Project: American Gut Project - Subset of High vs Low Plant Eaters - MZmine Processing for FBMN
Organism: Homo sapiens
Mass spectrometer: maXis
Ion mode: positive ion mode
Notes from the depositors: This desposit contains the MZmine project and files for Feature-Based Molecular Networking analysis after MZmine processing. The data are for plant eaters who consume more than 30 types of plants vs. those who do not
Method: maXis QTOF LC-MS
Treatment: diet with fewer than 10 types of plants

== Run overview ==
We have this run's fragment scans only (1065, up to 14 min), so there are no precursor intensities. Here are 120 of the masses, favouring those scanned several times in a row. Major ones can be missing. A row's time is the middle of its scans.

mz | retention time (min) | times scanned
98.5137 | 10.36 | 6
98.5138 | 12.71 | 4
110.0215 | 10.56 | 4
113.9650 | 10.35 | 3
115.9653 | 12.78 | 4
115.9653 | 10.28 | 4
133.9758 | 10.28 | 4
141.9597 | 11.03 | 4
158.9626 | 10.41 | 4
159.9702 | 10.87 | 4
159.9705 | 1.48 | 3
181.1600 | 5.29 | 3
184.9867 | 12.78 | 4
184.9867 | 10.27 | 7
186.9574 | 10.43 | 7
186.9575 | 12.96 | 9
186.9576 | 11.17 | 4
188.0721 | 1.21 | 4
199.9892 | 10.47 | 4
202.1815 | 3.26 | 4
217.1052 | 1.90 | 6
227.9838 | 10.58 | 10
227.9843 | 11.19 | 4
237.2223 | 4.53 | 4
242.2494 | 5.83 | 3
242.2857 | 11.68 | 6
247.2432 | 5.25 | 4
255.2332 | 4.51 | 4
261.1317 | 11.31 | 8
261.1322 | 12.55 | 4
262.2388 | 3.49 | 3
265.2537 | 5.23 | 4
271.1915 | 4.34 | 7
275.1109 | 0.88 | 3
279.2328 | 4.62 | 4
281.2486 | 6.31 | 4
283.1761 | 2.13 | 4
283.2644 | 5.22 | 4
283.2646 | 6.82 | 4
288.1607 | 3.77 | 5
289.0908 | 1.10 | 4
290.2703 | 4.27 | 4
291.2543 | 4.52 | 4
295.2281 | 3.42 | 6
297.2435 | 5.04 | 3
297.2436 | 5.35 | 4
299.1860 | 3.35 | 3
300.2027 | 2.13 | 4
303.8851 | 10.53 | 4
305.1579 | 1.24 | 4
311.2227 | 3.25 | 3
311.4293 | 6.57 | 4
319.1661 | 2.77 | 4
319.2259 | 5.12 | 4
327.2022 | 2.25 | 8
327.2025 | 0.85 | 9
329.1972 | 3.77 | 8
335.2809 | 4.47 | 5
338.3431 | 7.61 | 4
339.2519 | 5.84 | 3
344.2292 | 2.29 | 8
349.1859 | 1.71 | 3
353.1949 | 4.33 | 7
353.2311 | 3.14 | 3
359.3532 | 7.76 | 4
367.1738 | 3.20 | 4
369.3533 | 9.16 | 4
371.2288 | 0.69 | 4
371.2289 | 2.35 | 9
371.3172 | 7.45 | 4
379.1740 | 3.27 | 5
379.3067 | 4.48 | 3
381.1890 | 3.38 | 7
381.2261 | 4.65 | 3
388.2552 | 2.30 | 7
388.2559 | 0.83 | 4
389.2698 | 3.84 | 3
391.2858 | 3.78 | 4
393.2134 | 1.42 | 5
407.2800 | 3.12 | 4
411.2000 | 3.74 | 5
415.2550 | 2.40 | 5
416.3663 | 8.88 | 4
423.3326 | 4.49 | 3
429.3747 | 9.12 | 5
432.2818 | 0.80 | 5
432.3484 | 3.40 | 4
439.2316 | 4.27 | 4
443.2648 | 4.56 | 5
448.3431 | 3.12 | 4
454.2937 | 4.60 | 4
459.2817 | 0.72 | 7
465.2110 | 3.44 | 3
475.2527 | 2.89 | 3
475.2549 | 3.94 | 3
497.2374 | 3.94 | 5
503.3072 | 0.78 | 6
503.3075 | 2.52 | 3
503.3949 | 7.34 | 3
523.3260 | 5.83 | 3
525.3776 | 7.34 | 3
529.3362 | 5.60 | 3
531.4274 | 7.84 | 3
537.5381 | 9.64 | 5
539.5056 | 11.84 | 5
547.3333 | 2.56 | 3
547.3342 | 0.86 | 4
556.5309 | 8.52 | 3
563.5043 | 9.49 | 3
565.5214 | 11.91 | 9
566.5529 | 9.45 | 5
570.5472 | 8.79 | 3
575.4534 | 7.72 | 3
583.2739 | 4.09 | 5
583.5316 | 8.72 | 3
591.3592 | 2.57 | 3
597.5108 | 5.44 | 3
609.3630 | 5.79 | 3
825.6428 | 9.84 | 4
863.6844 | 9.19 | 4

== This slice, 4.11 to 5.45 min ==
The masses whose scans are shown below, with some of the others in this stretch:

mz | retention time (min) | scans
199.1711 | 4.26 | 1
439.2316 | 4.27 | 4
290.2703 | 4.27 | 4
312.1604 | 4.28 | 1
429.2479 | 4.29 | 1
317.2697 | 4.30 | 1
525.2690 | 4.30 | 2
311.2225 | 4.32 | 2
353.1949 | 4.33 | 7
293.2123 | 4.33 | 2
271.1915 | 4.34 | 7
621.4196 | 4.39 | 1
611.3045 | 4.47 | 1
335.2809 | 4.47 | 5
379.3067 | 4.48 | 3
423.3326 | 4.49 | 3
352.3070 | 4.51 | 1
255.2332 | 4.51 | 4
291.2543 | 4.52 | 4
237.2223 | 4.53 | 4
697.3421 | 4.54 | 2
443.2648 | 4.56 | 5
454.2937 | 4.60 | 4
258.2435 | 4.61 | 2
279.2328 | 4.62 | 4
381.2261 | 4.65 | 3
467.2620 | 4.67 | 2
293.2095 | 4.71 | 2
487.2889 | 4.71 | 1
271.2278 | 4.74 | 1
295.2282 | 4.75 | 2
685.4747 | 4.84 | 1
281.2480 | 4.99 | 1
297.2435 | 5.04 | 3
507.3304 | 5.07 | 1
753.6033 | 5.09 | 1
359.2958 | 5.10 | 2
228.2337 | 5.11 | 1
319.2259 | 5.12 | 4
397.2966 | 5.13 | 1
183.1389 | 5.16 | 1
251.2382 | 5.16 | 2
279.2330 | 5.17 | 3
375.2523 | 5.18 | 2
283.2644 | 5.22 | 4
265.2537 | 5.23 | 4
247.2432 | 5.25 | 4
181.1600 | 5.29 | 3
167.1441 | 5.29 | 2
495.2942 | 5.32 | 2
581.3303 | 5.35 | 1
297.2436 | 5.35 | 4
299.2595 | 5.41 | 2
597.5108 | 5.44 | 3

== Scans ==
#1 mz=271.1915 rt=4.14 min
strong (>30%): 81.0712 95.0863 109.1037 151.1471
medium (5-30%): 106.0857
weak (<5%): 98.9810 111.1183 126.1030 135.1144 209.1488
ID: Composition C15H27O4+; not identified further. A better scan would help confirm this. Confidence 0.92.
Possible structures for C15H26O4 [M+H]+ (probability): CC(=O)OCCC1C(C)(C)CCCC1(C)OC(C)=O 13%; methyl 2-acetyloxy-1-hexylcyclopentane-1-carboxylate, CCCCCCC1(C(=O)OC)CCCC1OC(C)=O 4%; 4,4-dimethyl-2-octyl-5-oxooxolane-3-carboxylic acid, CCCCCCCCC1OC(=O)C(C)(C)C1C(=O)O 3%; none of these 80%
Peak formulas, by exact mass: m/z 81.0712 C6H9+; m/z 95.0863 C7H11+

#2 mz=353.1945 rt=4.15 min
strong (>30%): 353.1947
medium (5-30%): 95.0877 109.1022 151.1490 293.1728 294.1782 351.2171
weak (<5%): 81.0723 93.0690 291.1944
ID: Best ion formula, uncertain: C17H30NaO6+. A better scan would help confirm this.

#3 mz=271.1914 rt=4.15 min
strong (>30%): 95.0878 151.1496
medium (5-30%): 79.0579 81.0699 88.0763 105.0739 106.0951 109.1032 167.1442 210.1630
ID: Composition C15H27O4+; not identified further. A better scan would help confirm this. Some main peaks are unassigned, so the spectrum may be mixed.

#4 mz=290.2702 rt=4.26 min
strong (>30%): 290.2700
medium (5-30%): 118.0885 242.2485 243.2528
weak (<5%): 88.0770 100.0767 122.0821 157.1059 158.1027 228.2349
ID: Composition C16H36NO3+; not identified further. A better scan would help confirm this.

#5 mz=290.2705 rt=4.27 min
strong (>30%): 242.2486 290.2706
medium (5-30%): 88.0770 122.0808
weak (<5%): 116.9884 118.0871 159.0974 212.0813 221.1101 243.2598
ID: Best ion formula, uncertain: C16H36NO3+.

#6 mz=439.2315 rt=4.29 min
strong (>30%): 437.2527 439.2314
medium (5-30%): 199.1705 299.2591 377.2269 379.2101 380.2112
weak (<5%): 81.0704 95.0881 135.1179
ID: Best ion formula, uncertain: C21H36NaO8+. A better scan would help confirm this.

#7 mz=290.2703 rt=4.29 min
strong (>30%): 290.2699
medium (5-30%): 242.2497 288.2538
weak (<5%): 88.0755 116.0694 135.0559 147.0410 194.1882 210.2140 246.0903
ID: Ion C16H36NO3+, likely [M+H]+ of C16H35NO3; structure open.

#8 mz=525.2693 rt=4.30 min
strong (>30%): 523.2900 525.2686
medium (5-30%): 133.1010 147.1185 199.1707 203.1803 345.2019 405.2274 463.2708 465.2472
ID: By mass alone: 147.1185 C11H15+. No confident formula. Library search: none.

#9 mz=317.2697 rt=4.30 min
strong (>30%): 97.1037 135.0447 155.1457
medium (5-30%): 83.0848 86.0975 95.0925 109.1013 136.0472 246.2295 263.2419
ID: By mass alone: 86.0975 C5H12N+. No confident formula. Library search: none.

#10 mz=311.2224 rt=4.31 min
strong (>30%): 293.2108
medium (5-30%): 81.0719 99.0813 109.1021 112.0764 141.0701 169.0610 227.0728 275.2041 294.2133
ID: Ion C18H31O4+, likely [M+H]+ of C18H30O4; structure open.

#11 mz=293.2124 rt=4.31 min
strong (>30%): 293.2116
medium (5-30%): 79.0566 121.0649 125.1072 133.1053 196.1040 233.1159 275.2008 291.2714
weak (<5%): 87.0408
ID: No confident formula. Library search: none.

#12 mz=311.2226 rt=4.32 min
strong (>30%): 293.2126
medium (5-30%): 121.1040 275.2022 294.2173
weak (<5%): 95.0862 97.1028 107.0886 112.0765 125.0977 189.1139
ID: Ion C18H31O4+, likely [M+H]+ of C18H30O4; structure open. Confidence 0.82.
Peak formulas, by exact mass: m/z 95.0862 C7H11+; m/z 97.1028 C7H13+; m/z 125.0977 C8H13O+; m/z 189.1139 C9H17O4+; m/z 275.2022 C18H27O2+ loss of 2 H2O; m/z 293.2126 C18H29O3+ loss of H2O

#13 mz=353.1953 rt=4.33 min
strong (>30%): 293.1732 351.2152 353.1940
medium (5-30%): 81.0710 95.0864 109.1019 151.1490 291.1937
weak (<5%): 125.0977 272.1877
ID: By mass alone: 151.1490 C11H19+, 125.0977 C8H13O+, 109.1019 C8H13+, 95.0864 C7H11+, 81.0710 C6H9+. No confident formula. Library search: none.

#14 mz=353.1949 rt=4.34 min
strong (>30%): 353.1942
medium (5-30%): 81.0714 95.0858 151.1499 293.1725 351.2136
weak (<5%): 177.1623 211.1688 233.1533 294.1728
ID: Best ion formula, uncertain: C17H30NaO6+. A better scan would help confirm this. Confidence 0.81.
Peak formulas, by exact mass: m/z 81.0714 C6H9+; m/z 95.0858 C7H11+; m/z 151.1499 C11H19+; m/z 211.1688 C11H24NaO2+; m/z 233.1533 C13H22NaO2+; m/z 353.1942 precursor

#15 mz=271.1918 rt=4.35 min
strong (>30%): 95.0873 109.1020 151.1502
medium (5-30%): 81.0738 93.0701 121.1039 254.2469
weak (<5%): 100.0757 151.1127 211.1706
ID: Composition C15H27O4+; not identified further. A better scan would help confirm this. Some main peaks are unassigned, so the spectrum may be mixed.

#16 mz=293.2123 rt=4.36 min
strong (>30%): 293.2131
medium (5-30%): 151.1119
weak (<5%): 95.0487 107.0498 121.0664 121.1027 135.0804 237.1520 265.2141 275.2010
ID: Best ion formula, uncertain: C18H29O3+.

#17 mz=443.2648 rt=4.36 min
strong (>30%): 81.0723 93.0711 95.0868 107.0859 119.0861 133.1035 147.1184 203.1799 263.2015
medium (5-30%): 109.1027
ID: Best ion formula, uncertain: C23H39O8+. Confidence 0.56.
Possible structures for C23H38O8 [M+H]+ (probability): Cochliobolin E, CC(=O)OCC1C2C(COC3OC(CO)C(O)C(O)C3O)=C(C)C1(C)CCC2C(C)C 11%; none of these 89%
Peak formulas, by exact mass: m/z 93.0711 C7H9+; m/z 95.0868 C7H11+; m/z 107.0859 C8H11+; m/z 109.1027 C8H13+; m/z 119.0861 C9H11+; m/z 147.1184 C11H15+

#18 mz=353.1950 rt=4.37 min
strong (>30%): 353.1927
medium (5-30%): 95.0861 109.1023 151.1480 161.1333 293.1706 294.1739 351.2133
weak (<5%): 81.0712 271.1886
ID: By mass alone: 161.1333 C12H17+, 109.1023 C8H13+, 95.0861 C7H11+. No confident formula. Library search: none.

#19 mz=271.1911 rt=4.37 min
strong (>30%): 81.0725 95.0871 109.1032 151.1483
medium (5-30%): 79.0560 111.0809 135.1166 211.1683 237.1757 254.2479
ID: Composition C15H27O4+; not identified further.

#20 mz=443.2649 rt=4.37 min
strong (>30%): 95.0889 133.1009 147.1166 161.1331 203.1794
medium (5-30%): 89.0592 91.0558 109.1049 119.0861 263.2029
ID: Composition C23H39O8+; not identified further. A better scan would help confirm this.

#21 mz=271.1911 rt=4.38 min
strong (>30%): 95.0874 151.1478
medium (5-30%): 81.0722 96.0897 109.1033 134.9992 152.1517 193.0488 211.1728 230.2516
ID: Composition C15H27O4+; not identified further. A better scan would help confirm this. Some main peaks are unassigned, so the spectrum may be mixed.

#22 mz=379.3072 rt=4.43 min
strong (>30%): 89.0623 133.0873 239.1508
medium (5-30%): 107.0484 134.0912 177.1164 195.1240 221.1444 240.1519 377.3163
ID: Best ion formula, uncertain: C20H43O6+. A better scan would help confirm this. Confidence 0.85.
Possible structures for C20H42O6 [M+H]+ (probability): 2-[2-[2-[2-(2-decoxyethoxy)ethoxy]ethoxy]ethoxy]ethanol, CCCCCCCCCCOCCOCCOCCOCCOCCO 31%; CCCCCCC(C)CCOCCOCCOCCOCCOCCO 8%; CC(C)CCCCCCCOCCOCCOCCOCCOCCO 4%; CCCCCCCC(C)COCCOCCOCCOCCOCCO 4%; none of these 53%
Peak formulas, by exact mass: m/z 133.0873 C6H13O3+; m/z 195.1240 C8H19O5+; m/z 239.1508 C10H23O6+

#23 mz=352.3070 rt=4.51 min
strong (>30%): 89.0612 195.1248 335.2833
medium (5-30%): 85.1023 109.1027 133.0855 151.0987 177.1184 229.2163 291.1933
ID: Ion C18H42NO5+, likely [M+NH4]+ of C18H38O5; structure open.

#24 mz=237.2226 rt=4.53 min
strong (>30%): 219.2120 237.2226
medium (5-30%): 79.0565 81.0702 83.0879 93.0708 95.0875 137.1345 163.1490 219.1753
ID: Ion C16H29O+, likely [M+H]+ of C16H28O; structure open.

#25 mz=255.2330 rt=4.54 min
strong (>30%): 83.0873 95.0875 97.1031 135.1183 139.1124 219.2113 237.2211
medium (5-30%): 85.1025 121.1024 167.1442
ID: Composition C16H31O2+; not identified further. Confidence 1.00.
Peak formulas, by exact mass: m/z 85.1025 C6H13+; m/z 121.1024 C9H13+; m/z 135.1183 C10H15+; m/z 139.1124 C9H15O+; m/z 167.1442 C11H19O+ loss of C5H12O

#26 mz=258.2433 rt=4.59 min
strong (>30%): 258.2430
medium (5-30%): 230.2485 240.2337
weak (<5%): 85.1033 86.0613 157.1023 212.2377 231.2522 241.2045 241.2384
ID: Neutral losses: H2O to 240.2337, CO to 230.2485. No confident formula. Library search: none.

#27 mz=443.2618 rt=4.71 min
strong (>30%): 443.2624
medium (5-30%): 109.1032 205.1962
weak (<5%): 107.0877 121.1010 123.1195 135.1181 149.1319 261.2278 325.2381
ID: By mass alone: 135.1181 C10H15+. No confident formula. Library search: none.

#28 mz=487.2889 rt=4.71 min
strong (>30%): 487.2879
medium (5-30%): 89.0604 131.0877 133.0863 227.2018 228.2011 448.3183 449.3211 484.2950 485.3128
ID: By mass alone: 89.0604 C4H9O2+. No confident formula. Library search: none.

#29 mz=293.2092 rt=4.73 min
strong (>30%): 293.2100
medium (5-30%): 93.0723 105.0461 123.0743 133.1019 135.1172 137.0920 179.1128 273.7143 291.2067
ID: Best ion formula, uncertain: C16H30NaO3+. Another ion of the same compound would help confirm this.

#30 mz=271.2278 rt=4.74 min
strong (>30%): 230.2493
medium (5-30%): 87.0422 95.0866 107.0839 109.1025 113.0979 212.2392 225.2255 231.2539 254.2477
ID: Best ion formula, uncertain: C16H31O3+. Some main peaks are unassigned, so the spectrum may be mixed.

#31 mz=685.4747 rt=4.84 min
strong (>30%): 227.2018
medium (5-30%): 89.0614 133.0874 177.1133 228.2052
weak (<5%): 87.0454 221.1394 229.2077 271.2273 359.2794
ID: Likely CCCCCCCCCCCC(=O)OCCOCCOCCOCCOCCOCCOCCOCCOCCOCCOCCO or a close isomer (C34H68O13, [M+H]+). Confidence 0.74. Likely class: Fatty Acyls.
Peak formulas, by exact mass: m/z 89.0614 C4H9O2+; m/z 133.0874 C6H13O3+; m/z 177.1133 C8H17O4+; m/z 227.2018 C14H27O2+

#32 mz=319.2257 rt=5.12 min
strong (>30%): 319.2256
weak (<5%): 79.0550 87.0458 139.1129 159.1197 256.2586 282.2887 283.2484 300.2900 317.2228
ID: Composition C18H32NaO3+; not identified further. Another ion of the same compound would help confirm this.

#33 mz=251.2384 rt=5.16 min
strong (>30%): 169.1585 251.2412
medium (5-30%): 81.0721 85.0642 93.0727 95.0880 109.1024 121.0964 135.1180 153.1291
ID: By mass alone: 153.1291 C10H17O+, 135.1180 C10H15+, 109.1024 C8H13+. No confident formula. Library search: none.

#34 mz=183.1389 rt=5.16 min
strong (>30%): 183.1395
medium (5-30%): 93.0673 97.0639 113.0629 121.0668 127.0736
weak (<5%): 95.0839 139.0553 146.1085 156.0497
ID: Best ion formula, uncertain: C11H19O2+.

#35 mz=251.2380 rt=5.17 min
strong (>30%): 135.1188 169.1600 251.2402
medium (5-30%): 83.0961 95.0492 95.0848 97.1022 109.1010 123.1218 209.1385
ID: Best ion formula, uncertain: C17H31O+.

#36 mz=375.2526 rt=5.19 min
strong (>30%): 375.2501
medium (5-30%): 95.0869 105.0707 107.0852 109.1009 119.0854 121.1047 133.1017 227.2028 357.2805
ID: By mass alone: 133.1017 C10H13+, 105.0707 C8H9+, 95.0869 C7H11+. No confident formula. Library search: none.

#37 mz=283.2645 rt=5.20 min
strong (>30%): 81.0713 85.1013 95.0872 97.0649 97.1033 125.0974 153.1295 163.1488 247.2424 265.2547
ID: Composition C18H35O2+; not identified further. A better scan would help confirm this.

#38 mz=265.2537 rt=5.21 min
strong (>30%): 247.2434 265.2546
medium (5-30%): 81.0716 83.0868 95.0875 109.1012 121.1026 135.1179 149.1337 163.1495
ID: Composition C18H33O+; not identified further. Confidence 1.00. Likely class: Fatty Acyls.
Peak formulas, by exact mass: m/z 83.0868 C6H11+; m/z 109.1012 C8H13+; m/z 121.1026 C9H13+; m/z 135.1179 C10H15+; m/z 149.1337 C11H17+; m/z 163.1495 C12H19+; m/z 247.2434 C18H31+ loss of H2O; m/z 265.2546 precursor

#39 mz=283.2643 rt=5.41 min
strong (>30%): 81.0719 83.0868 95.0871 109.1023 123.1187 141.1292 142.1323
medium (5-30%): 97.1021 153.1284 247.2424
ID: Composition C18H35O2+; not identified further. A better scan would help confirm this. Confidence 0.98.
Peak formulas, by exact mass: m/z 83.0868 C6H11+; m/z 95.0871 C7H11+; m/z 97.1021 C7H13+; m/z 109.1023 C8H13+; m/z 123.1187 C9H15+; m/z 141.1292 C9H17O+; m/z 153.1284 C10H17O+

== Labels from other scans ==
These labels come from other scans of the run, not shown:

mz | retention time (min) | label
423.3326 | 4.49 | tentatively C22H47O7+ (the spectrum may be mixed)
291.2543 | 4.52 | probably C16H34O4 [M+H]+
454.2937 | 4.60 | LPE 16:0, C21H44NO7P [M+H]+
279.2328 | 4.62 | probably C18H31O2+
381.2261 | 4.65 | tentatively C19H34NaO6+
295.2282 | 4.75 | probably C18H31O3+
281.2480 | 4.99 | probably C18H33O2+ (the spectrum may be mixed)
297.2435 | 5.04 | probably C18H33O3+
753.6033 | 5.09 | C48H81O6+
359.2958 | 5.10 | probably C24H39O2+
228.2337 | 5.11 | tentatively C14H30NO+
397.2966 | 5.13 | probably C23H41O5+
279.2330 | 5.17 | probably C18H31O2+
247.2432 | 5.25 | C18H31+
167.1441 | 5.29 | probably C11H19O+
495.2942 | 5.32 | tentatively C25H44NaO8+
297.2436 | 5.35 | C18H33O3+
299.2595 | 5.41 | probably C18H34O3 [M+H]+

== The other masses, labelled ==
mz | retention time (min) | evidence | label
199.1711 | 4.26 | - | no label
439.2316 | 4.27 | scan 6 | tentatively C21H36NaO8+
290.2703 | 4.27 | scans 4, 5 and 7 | probably C16H35NO3 [M+H]+
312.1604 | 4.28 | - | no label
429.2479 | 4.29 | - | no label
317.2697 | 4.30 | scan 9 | no label
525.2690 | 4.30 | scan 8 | no label
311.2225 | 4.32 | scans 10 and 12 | probably C18H30O4 [M+H]+
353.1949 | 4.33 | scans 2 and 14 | tentatively C17H30NaO6+
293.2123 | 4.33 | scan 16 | tentatively C18H29O3+
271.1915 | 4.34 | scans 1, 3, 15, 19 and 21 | probably C15H27O4+
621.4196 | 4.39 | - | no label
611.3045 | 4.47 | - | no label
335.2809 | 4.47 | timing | probably [M+H]+ of the molecule that gives 352.3070 (C18H38O5)
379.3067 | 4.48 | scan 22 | tentatively C20H43O6+
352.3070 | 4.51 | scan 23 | probably C18H38O5 [M+NH4]+
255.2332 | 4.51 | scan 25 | C16H31O2+
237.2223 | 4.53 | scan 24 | probably C16H28O [M+H]+
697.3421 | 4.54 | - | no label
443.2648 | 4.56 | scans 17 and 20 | tentatively C23H39O8+
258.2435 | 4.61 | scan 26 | no label
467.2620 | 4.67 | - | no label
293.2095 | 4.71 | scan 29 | tentatively C16H30NaO3+
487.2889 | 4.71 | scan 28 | no label
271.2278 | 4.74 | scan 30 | tentatively C16H31O3+ (the spectrum may be mixed)
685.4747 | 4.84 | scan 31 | likely CCCCCCCCCCCC(=O)OCCOCCOCCOCCOCCOCCOCCOCCOCCOCCOCCO or an isomer, C34H68O13 [M+H]+, usually a lab contaminant
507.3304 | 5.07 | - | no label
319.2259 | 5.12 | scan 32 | probably C18H32NaO3+
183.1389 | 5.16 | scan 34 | tentatively C11H19O2+
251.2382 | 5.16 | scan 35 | tentatively C17H31O+
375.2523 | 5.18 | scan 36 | no label
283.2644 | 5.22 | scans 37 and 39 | probably C18H35O2+
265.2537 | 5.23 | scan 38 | C18H33O+
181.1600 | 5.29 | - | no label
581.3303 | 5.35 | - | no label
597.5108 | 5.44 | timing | probably [2M+H]+ of the molecule that gives 299.2595 (C18H34O3)

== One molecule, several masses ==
- At 4.51 min, 2 masses probably come from one molecule, C18H38O5: 352.3070 [M+NH4]+ and 335.2809 [M+H]+.
- At 5.41 min, 2 masses probably come from one molecule, C18H34O3: 299.2595 [M+H]+ and 597.5108 [2M+H]+.